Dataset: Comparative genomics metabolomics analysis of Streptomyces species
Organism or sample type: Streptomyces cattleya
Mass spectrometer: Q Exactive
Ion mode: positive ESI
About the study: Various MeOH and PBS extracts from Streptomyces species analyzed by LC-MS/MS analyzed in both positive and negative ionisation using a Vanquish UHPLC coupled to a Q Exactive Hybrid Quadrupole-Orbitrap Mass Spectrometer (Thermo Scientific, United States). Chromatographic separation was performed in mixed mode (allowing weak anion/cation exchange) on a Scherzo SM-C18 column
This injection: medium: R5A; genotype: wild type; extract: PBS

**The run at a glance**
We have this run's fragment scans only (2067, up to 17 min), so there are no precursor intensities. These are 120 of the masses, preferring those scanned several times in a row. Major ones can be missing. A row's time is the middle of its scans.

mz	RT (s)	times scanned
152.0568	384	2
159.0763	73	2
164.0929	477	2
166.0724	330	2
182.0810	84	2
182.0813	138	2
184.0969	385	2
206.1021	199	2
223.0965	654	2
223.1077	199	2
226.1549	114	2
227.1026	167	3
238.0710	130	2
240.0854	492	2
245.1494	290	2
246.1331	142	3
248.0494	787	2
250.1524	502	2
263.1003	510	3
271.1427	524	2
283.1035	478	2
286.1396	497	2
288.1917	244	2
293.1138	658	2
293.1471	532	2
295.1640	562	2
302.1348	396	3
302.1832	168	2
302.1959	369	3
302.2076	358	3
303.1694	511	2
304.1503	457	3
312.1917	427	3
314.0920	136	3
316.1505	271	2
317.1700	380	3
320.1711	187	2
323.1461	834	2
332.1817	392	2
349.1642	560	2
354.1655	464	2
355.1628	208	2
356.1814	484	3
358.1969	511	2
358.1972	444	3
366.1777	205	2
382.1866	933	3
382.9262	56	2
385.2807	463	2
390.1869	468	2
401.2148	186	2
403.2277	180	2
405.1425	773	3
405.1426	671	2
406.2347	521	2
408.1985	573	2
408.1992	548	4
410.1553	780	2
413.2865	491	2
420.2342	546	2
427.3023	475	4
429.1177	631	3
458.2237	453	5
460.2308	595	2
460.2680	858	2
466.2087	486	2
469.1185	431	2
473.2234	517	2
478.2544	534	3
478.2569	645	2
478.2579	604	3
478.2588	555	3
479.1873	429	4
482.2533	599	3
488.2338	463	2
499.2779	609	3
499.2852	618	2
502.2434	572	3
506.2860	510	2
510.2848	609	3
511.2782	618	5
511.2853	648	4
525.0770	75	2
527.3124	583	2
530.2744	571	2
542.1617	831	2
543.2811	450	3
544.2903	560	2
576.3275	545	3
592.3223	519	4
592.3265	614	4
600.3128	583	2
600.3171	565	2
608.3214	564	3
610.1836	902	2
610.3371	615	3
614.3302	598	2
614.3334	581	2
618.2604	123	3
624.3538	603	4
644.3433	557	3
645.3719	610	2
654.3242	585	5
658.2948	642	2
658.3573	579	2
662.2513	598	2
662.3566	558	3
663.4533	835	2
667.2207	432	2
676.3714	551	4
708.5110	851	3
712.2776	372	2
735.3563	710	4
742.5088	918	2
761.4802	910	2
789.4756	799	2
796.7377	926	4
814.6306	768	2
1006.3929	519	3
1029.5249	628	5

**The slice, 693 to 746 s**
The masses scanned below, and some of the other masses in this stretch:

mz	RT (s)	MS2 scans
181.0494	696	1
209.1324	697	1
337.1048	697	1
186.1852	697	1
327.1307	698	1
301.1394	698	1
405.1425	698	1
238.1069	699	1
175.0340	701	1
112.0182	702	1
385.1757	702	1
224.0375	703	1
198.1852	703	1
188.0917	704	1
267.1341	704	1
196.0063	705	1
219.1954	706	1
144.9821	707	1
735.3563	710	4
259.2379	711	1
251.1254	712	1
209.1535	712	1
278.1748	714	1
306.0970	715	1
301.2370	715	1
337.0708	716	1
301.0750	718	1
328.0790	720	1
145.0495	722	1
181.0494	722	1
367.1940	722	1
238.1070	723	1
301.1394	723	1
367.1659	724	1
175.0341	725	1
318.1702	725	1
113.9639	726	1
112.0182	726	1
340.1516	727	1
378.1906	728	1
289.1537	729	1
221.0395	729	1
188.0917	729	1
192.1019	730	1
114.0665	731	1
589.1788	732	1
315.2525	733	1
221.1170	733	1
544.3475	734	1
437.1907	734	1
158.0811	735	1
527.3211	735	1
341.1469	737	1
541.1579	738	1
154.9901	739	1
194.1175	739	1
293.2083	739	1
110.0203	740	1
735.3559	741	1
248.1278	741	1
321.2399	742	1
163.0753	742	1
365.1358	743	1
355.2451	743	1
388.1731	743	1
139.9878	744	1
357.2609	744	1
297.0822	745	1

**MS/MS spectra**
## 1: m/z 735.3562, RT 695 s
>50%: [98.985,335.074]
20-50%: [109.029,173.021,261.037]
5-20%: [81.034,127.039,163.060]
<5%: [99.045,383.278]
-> Tentative composition C31H60O17P+. Confidence 0.81. Likely class: Glycerophospholipids.

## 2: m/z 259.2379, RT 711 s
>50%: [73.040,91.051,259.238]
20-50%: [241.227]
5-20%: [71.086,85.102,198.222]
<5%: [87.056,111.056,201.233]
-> Ion C14H31N2O2+, likely [M+H]+ of C14H30N2O2; structure open. Confidence 0.90.

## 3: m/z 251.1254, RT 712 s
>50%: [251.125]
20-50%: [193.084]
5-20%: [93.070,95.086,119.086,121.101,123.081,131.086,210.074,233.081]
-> Tentative composition C12H20NaO4+. Confidence 0.83.

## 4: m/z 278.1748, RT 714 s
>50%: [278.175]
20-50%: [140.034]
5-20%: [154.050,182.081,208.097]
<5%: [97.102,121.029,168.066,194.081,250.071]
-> Putatively 2-hydroxy-6,6a,8,10-tetramethyl-6,7,8,9,10,10a-hexahydroisochromeno[4,3-c]pyridin-1-one (C16H23NO3, [M+H]+): CC1CC(C)C2c3c(ccn(O)c3=O)OC(C)C2(C)C1. Belongs to Organoheterocyclic compounds > Benzopyrans.

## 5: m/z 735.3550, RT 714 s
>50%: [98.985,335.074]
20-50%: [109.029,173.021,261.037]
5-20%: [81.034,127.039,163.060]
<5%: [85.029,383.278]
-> Tentative composition C31H60O17P+. Confidence 0.81. Likely class: Glycerophospholipids.

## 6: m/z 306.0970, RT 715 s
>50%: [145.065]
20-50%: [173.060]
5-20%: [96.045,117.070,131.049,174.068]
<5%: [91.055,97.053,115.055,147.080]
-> Tentative composition C15H16NO6+. Confidence 0.88.

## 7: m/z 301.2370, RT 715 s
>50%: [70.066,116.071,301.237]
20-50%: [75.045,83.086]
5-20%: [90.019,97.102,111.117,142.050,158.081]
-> By mass alone: 111.117 C8H15+, 97.102 C7H13+, 83.086 C6H11+, 75.045 C3H7O2+, 70.066 C4H8N+. No formula scored well. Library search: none.

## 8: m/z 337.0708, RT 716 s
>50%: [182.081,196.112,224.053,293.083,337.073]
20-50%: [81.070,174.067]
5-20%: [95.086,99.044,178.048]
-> Precursor loses CO2 to 293.083. By mass alone: 99.044 C5H7O2+, 95.086 C7H11+, 81.070 C6H9+. No formula scored well. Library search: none.

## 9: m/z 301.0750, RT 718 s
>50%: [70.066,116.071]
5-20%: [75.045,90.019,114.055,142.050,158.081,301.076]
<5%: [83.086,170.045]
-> By mass alone: 70.066 C4H8N+. No formula scored well. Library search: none.

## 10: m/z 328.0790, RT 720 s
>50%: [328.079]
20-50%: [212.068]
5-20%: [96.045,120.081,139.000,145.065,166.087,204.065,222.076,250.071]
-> Tentative composition C15H15NNaO6+. Another ion of the same compound would help confirm this. Confidence 0.57.

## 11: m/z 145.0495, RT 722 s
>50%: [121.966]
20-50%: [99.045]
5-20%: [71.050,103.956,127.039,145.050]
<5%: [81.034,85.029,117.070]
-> Precursor loses H2O to 127.039, CH2O2 to 99.045, C2H2O3 to 71.050. Composition C6H9O4+; not identified further. Much of the strong signal is not assigned to this ion.

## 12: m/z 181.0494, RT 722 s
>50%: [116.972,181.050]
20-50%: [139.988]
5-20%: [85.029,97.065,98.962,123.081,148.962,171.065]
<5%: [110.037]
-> Composition C9H9O4+; not identified further. Much of the strong signal is not assigned to this ion.

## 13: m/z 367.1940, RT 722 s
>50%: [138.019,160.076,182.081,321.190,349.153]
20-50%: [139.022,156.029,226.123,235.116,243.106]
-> Precursor loses CH2O2 to 321.190. No formula scored well. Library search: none.

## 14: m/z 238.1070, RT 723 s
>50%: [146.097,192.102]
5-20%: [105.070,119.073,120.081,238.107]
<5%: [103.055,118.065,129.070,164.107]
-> Ion C12H16NO4+, likely [M+H]+ of C12H15NO4; structure open. Confidence 0.99. Likely class: Carboxylic acids and derivatives.

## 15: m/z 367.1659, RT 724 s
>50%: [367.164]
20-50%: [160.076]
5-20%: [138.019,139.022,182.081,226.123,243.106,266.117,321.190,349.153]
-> Ion C21H23N2O4+, likely [M+H]+ of C21H22N2O4; structure open. A better scan would help confirm this. Confidence 0.72.
Candidates for C21H22N2O4 [M+H]+, with the chance of each: Speradine a, CC(=O)C1=C(O)C2C3C4C(=O)N(C)c5cccc(c54)CC3C(C)(C)N2C1=O (0.17) | something else (0.83)

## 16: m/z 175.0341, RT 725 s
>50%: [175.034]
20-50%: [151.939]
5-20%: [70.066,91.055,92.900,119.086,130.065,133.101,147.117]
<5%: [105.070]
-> No formula scored well. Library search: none.

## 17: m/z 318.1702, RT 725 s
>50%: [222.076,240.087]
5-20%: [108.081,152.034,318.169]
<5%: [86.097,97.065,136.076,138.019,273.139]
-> Composition C18H24NO4+; not identified further. Confidence 0.99.

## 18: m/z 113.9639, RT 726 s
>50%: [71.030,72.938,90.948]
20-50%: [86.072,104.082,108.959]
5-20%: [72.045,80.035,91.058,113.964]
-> Probably not a sample metabolite as such: iron adduct ion, FeC2H4NO+. Confidence 0.97.

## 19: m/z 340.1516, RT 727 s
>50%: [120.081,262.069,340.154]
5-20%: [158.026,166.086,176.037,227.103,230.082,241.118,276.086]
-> Composition C18H23NNaO4+; not identified further. Another ion of the same compound would help confirm this.

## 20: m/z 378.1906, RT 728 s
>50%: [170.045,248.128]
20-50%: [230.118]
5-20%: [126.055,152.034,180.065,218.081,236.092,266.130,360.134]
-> Ion C20H28NO6+, likely [M+H]+ of C20H27NO6; structure open. Confidence 0.81.

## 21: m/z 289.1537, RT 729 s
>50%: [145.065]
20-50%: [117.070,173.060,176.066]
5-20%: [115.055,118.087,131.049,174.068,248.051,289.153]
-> By mass alone: 118.087 C5H12NO2+, 117.070 C9H9+, 115.055 C9H7+. Ranked ion formulas (unconfirmed): C16H21N2O3+, score 0.10. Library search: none.

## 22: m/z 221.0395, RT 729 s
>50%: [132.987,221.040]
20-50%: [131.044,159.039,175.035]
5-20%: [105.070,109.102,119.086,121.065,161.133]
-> Precursor loses CH2O2 to 175.035. By mass alone: 121.065 C8H9O+, 105.070 C8H9+. Ranked ion formulas (unconfirmed): C8H14O3PS+, score 0.32. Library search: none.

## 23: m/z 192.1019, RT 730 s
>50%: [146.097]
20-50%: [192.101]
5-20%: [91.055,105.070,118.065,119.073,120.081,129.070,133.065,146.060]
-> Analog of 2-Hydroxy-N-phenylpropanamide (CC(O)C(=O)Nc1ccccc1); mass difference +26.0157, +C2H2. So [M+H]+ of C11H13NO2. The link is tentative.

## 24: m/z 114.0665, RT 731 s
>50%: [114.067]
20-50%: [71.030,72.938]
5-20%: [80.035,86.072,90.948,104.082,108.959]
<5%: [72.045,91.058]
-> Precursor loses CO to 86.072. Tentative composition C4H8N3O+. This spectrum alone may not be enough to confirm it.

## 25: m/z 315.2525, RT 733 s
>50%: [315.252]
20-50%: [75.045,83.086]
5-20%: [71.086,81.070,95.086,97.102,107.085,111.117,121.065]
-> By mass alone: 97.102 C7H13+, 83.086 C6H11+, 81.070 C6H9+, 75.045 C3H7O2+, 71.086 C5H11+. No formula scored well. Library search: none.

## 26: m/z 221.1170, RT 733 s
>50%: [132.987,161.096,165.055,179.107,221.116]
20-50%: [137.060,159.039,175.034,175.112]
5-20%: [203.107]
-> Composition C13H17O3+; not identified further. Confidence 1.00.

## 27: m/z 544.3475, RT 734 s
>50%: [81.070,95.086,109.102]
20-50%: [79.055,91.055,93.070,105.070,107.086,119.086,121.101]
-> Ion C28H50NO9+, likely [M+NH4]+ of C28H46O9; structure open. Confidence 0.83.
Candidates for C28H46O9 [M+NH4]+, with the chance of each: Butyrolactol A, CC(CC=CC=CCCC=CC=CCCC(C)(C)C)C(O)C(O)C(O)C(O)C(O)C1OC(=O)C(O)C1O (0.12) | something else (0.88)

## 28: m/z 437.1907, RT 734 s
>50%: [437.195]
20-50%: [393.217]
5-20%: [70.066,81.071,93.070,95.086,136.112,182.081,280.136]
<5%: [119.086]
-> By mass alone: 136.112 C9H14N+, 95.086 C7H11+, 93.070 C7H9+, 81.071 C6H9+, 70.066 C4H8N+. No formula scored well. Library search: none.

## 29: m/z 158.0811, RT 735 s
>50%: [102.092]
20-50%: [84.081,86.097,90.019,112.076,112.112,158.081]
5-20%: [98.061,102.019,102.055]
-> Precursor loses CH2O2 to 112.076, C2H4O2 to 98.061, C5H8 to 90.019, C2H2O3 to 84.081. Ion C7H12NO3+, likely [M+H]+ of C7H11NO3; structure open. Confidence 0.76.

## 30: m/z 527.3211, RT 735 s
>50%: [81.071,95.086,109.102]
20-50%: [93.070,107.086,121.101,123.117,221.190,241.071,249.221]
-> Appears at about the same time as scan 27, and the two masses fit one molecule, C28H46O9, as [M+NH4]+ there and [M+H]+ here. That would make the ion C28H47O9+.

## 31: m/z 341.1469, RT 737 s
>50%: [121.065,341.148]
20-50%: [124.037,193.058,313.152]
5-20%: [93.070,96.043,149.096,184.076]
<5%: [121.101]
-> Precursor loses CO to 313.152. By mass alone: 149.096 C10H13O+, 121.101 C9H13+, 121.065 C8H9O+, 93.070 C7H9+. No formula scored well. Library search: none.

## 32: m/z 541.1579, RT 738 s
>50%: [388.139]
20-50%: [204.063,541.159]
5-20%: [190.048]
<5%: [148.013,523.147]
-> Ranked ion formulas (unconfirmed): C28H26N2NaO8+, score 0.26. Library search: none.

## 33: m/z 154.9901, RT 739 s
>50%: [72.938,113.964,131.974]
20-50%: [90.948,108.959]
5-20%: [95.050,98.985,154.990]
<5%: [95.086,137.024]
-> Likely inorganic or metal-containing ion. Confidence 0.80.

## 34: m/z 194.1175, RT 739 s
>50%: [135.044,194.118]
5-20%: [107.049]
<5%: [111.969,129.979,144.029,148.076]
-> Precursor loses C3H9N to 135.044. [M]+ of C11H16NO2; a weak lead is (4-carboxyphenyl)methyl-trimethylazanium, C[N+](C)(C)Cc1ccc(C(=O)O)cc1 or something close to it. Confidence 0.52.
Candidates for C11H16NO2 [M]+, with the chance of each: (4-carboxyphenyl)methyl-trimethylazanium, C[N+](C)(C)Cc1ccc(C(=O)O)cc1 (0.49) | (3-carboxyphenyl)methyl-trimethylazanium, C[N+](C)(C)Cc1cccc(C(=O)O)c1 (0.06) | something else (0.45)

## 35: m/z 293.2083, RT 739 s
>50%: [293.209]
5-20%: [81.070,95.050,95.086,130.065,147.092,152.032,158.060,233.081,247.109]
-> By mass alone: 95.086 C7H11+, 81.070 C6H9+. No formula scored well. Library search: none.

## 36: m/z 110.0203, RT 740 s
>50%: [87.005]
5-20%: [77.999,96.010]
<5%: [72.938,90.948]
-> Likely inorganic or metal-containing ion. A better scan would help confirm this. Confidence 0.90.

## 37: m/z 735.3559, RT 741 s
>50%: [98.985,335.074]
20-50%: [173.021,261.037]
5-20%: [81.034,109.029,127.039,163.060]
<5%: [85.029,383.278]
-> Tentative composition C31H60O17P+. Confidence 0.81. Likely class: Glycerophospholipids.

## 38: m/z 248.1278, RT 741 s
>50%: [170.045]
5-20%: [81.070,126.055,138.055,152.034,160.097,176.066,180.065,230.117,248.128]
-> Precursor loses H2O to 230.117. Composition C14H18NO3+; not identified further. Much of the strong signal is not assigned to this ion.

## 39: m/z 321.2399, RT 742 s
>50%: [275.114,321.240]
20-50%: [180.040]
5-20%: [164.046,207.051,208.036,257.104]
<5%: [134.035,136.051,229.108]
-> Tentative composition C18H34NaO3+. Another ion of the same compound would help confirm this.

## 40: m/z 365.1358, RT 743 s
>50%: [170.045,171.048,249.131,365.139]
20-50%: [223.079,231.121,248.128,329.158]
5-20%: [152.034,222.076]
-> By mass alone: 152.034 C7H6NO3+. No formula scored well. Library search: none.

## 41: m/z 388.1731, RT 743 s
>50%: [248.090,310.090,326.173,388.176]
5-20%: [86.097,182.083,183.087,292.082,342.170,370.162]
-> Precursor loses H2O to 370.162. No formula scored well. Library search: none.

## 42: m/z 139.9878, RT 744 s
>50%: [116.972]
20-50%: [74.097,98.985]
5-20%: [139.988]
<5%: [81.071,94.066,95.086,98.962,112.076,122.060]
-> Likely inorganic or metal-containing ion. Confidence 0.80.

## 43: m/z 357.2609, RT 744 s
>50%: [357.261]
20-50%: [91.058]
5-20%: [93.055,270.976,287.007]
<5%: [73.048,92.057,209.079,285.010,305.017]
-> Composition C18H38NaO5+; not identified further. Another ion of the same compound would help confirm this.

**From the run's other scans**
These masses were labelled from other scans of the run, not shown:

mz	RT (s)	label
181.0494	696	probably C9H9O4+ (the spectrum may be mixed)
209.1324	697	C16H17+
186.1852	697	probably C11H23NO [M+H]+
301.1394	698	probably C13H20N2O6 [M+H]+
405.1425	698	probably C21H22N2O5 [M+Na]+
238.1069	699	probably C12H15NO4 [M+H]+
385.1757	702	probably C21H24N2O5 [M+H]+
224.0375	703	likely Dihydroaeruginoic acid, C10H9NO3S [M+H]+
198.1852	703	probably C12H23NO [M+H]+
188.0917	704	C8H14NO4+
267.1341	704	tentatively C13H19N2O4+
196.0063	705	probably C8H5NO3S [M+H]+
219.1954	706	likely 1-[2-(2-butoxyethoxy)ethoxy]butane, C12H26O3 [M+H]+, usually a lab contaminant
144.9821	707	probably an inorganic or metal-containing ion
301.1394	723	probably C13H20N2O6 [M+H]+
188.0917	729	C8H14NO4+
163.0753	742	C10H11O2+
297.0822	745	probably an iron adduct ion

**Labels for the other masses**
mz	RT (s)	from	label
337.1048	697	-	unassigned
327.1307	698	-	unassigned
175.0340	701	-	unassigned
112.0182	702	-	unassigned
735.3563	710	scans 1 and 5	tentatively C31H60O17P+
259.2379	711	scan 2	probably C14H30N2O2 [M+H]+
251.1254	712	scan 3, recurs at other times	tentatively C12H20NaO4+ (perhaps background, or a peak's tail)
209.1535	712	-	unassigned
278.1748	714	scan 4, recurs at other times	putatively 2-hydroxy-6,6a,8,10-tetramethyl-6,7,8,9,10,10a-hexahydroisochromeno[4,3-c]pyridin-1-one, C16H23NO3 [M+H]+ (perhaps background, or a peak's tail)
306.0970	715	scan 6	tentatively C15H16NO6+
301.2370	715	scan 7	unassigned
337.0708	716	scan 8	unassigned
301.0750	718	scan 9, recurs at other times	unassigned (perhaps background, or a peak's tail)
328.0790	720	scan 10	tentatively C15H15NNaO6+
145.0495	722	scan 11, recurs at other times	probably C6H9O4+ (the spectrum may be mixed) (perhaps background, or a peak's tail)
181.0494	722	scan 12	probably C9H9O4+ (the spectrum may be mixed)
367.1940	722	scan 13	unassigned
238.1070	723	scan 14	probably C12H15NO4 [M+H]+
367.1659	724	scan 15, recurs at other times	probably C21H22N2O4 [M+H]+ (perhaps background, or a peak's tail)
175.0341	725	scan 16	unassigned
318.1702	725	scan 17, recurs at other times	C18H24NO4+ (perhaps background, or a peak's tail)
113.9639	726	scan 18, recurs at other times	probably an iron adduct ion (perhaps background, or a peak's tail)
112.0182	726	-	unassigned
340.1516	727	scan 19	probably C18H23NNaO4+
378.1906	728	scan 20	probably C20H27NO6 [M+H]+
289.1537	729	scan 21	unassigned
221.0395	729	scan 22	unassigned
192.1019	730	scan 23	probably C11H13NO2 [M+H]+
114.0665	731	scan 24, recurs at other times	tentatively C4H8N3O+ (perhaps background, or a peak's tail)
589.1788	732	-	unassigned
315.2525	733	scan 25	unassigned
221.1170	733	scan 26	C13H17O3+
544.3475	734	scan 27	probably C28H46O9 [M+NH4]+
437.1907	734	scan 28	unassigned
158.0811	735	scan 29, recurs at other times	probably C7H11NO3 [M+H]+ (perhaps background, or a peak's tail)
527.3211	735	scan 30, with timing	probably [M+H]+ of the molecule that gives 544.3475 (C28H46O9)
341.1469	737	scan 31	unassigned
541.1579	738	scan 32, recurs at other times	unassigned (perhaps background, or a peak's tail)
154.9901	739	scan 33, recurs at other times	probably an inorganic or metal-containing ion (perhaps background, or a peak's tail)
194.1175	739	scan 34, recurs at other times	tentatively (4-carboxyphenyl)methyl-trimethylazanium or an isomer, C11H16NO2 [M]+, usually a lab contaminant (perhaps background, or a peak's tail)
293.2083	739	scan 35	unassigned
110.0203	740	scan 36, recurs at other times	probably an inorganic or metal-containing ion (perhaps background, or a peak's tail)
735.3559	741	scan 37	tentatively C31H60O17P+
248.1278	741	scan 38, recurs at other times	probably C14H18NO3+ (the spectrum may be mixed) (perhaps background, or a peak's tail)
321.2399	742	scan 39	tentatively C18H34NaO3+
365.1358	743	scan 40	unassigned
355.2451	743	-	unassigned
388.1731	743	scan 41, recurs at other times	unassigned (perhaps background, or a peak's tail)
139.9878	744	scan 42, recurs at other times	probably an inorganic or metal-containing ion (perhaps background, or a peak's tail)
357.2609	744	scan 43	probably C18H38NaO5+

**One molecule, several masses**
- At 734 s, 2 masses probably come from one molecule, C28H46O9: 544.3475 [M+NH4]+ and 527.3211 [M+H]+.